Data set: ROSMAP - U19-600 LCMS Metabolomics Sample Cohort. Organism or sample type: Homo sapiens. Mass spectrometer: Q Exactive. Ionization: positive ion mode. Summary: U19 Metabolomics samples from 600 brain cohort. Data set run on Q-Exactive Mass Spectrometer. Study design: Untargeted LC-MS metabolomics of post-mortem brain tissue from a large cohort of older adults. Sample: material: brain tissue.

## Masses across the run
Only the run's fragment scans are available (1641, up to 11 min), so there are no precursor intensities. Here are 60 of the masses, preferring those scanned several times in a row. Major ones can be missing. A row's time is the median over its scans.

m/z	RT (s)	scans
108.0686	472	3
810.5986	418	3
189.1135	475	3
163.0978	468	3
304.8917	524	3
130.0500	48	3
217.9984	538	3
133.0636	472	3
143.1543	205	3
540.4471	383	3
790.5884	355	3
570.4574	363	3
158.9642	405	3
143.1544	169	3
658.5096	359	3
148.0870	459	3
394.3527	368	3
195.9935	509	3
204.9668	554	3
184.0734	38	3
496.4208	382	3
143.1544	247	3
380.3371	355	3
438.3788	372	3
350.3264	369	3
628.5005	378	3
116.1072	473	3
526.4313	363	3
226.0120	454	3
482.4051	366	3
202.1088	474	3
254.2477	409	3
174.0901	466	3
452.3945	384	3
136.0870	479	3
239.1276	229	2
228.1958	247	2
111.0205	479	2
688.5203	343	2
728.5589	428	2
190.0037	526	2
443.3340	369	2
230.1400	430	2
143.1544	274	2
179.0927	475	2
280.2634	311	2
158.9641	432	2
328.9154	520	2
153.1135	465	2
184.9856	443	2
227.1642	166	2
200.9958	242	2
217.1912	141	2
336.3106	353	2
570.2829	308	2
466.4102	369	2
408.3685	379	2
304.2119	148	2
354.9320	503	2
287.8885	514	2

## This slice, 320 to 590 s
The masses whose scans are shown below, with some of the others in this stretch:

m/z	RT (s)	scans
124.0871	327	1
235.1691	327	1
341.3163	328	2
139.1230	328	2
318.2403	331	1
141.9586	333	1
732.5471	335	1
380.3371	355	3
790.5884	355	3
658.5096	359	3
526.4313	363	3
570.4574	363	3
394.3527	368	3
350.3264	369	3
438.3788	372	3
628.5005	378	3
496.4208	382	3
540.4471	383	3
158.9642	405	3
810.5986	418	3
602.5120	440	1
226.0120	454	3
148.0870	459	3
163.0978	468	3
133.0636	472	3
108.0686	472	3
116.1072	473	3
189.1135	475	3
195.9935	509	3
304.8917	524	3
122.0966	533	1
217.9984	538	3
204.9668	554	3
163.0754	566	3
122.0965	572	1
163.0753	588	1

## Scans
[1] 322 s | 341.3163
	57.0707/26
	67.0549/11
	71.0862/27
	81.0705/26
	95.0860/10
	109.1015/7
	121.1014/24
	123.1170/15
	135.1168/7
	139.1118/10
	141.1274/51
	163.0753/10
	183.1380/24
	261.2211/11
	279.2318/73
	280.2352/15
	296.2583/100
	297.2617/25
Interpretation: Tentative composition C20H41N2O2+. A better scan would help confirm this.
Assigned peaks:
57.0707 C4H9+
67.0549 C5H7+
71.0862 C5H11+
81.0705 C6H9+
95.0860 C7H11+
109.1015 C8H13+
121.1014 C9H13+
123.1170 C9H15+
135.1168 C10H15+
139.1118 C9H15O+
141.1274 C9H17O+
183.1380 C11H19O2+
296.2583 C18H34NO2+ (loss of C2H7N)
Possible structures for C20H40N2O2 [M+H]+ (probability):
CC(C)CCC(CC(=O)NCCCN(C)C)C1CCOC(C)(C)C1, p=0.20
not listed, p=0.80

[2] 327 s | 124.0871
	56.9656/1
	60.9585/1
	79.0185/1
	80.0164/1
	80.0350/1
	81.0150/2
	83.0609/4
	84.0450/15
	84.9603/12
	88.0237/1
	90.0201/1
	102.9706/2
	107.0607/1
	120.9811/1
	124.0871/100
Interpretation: Composition C6H10N3+; not identified further. A better scan would help confirm this.

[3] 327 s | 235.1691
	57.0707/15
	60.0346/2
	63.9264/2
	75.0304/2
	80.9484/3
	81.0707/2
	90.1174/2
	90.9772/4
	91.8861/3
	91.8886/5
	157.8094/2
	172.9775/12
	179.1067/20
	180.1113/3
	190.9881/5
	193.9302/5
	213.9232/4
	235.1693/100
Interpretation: [M+H]+ of C15H22O2, probably 3,5-Ditert-butyl-4-hydroxybenzaldehyde, CC(C)(C)c1cc(C=O)cc(C(C)(C)C)c1O.

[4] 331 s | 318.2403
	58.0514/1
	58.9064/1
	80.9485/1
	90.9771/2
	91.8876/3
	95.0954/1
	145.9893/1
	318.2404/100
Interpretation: Composition C18H33NNaO2+; not identified further. This ion alone may not settle the call.

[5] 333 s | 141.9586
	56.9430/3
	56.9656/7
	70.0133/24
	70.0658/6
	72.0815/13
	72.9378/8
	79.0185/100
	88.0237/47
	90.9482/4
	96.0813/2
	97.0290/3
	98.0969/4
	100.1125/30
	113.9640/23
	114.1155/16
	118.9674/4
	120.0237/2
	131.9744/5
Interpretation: Probably not a sample metabolite as such: iron adduct ion, FeC3H4NO2+. A better scan would help confirm this.

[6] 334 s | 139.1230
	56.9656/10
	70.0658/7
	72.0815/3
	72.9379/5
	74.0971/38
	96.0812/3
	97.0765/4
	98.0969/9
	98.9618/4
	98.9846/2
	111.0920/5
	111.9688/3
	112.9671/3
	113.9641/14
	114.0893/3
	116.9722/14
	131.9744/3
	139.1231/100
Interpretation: Tentative composition C8H15N2+. The call may need more than this one scan.
Assigned peaks:
70.0658 C4H8N+ (loss of C4H7N)
72.0815 C4H10N+ (loss of C4H5N)
74.0971 C4H12N+ (loss of C4H3N)
96.0812 C6H10N+ (loss of C2H5N)
97.0765 C5H9N2+ (loss of C3H6)
98.0969 C6H12N+ (loss of C2H3N)
111.0920 C6H11N2+ (loss of C2H4)
139.1231 C8H15N2+ (precursor)
Possible structures for C8H14N2 [M+H]+ (probability):
5-methyl-6-propyl-2,3-dihydropyrazine, CCCC1=NCCN=C1C, p=0.17
not listed, p=0.83

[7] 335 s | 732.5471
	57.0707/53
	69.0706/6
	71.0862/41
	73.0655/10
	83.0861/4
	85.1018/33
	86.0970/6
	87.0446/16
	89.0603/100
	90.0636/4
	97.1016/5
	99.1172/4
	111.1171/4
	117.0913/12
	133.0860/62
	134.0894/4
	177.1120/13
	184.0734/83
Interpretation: Small ions: 133.0860 C6H13O3+, 117.0913 C6H13O2+, 97.1016 C7H13+, 89.0603 C4H9O2+, 87.0446 C4H7O2+, 86.0970 C5H12N+, 85.1018 C6H13+, 73.0655 C4H9O+. Formula: undetermined. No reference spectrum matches.

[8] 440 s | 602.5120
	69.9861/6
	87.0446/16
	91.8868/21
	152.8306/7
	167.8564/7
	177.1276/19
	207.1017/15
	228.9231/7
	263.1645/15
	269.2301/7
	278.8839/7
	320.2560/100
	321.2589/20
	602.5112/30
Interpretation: Small ions: 87.0446 C4H7O2+. Formula candidates: C36H69NNaO4+ 0.08. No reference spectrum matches.

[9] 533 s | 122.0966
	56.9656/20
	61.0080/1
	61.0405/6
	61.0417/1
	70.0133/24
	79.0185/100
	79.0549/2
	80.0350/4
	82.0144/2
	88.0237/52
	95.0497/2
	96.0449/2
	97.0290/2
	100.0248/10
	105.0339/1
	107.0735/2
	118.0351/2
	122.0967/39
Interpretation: Tentative composition C8H12N+. The call may need more than this one scan. Much of the strong signal is not assigned to this ion.

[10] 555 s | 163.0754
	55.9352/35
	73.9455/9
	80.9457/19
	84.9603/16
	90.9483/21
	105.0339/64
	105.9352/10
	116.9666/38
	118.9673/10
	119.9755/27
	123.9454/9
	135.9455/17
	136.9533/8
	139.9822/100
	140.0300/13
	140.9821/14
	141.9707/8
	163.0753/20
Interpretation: Tentative composition C10H11O2+. The call may need more than this one scan. Much of the strong signal is not assigned to this ion.

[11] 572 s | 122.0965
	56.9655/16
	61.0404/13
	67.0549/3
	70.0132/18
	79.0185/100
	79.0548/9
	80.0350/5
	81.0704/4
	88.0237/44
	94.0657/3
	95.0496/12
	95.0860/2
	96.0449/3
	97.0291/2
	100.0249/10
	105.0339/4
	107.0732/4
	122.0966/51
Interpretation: Tentative composition C8H12N+. The call may need more than this one scan. Much of the strong signal is not assigned to this ion.

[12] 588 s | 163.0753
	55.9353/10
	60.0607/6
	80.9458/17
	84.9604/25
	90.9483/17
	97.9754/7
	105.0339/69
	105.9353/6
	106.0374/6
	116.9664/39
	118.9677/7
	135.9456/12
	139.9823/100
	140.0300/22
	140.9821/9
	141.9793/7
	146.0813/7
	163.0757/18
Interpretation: Tentative composition C10H11O2+. The call may need more than this one scan. Much of the strong signal is not assigned to this ion.

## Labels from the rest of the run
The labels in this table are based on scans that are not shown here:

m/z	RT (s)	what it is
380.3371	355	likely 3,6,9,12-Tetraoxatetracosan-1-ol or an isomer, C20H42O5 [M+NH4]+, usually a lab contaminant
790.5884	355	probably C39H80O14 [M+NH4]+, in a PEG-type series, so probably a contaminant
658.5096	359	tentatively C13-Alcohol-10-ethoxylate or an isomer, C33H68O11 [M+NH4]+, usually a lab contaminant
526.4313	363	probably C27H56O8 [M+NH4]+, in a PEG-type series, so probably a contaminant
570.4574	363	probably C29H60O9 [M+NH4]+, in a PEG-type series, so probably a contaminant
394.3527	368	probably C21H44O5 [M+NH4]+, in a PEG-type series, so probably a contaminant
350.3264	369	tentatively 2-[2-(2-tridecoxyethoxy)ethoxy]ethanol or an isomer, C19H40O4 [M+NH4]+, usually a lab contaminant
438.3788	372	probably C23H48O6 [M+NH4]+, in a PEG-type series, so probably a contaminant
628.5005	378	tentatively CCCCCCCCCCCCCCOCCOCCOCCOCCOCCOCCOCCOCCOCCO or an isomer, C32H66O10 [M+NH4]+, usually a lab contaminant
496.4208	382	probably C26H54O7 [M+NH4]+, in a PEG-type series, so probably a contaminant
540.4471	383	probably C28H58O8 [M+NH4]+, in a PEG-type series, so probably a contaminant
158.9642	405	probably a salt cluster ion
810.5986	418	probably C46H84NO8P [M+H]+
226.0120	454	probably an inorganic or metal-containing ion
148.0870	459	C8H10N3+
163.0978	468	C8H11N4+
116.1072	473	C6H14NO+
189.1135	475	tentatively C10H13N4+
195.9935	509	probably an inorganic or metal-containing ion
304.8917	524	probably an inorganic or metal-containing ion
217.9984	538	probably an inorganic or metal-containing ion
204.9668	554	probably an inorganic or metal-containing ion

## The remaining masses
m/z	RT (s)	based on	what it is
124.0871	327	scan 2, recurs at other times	probably C6H10N3+ (perhaps background, or a peak's tail)
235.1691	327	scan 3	likely 3,5-Ditert-butyl-4-hydroxybenzaldehyde, C15H22O2 [M+H]+, usually a lab contaminant
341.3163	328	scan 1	tentatively C20H41N2O2+
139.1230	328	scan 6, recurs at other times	tentatively C8H15N2+ (perhaps background, or a peak's tail)
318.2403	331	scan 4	probably C18H33NNaO2+
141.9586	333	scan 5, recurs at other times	probably an iron adduct ion (perhaps background, or a peak's tail)
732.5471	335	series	probably a PEG-type polymer or detergent, in a series 44.026 Da apart in neutral mass
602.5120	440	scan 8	unlabelled
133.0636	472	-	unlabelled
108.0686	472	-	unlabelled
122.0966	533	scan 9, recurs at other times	tentatively C8H12N+ (the spectrum may be mixed) (perhaps background, or a peak's tail)
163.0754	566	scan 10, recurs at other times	tentatively C10H11O2+ (the spectrum may be mixed) (perhaps background, or a peak's tail)
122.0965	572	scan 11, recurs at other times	tentatively C8H12N+ (the spectrum may be mixed) (perhaps background, or a peak's tail)
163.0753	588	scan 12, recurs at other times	tentatively C10H11O2+ (the spectrum may be mixed) (perhaps background, or a peak's tail)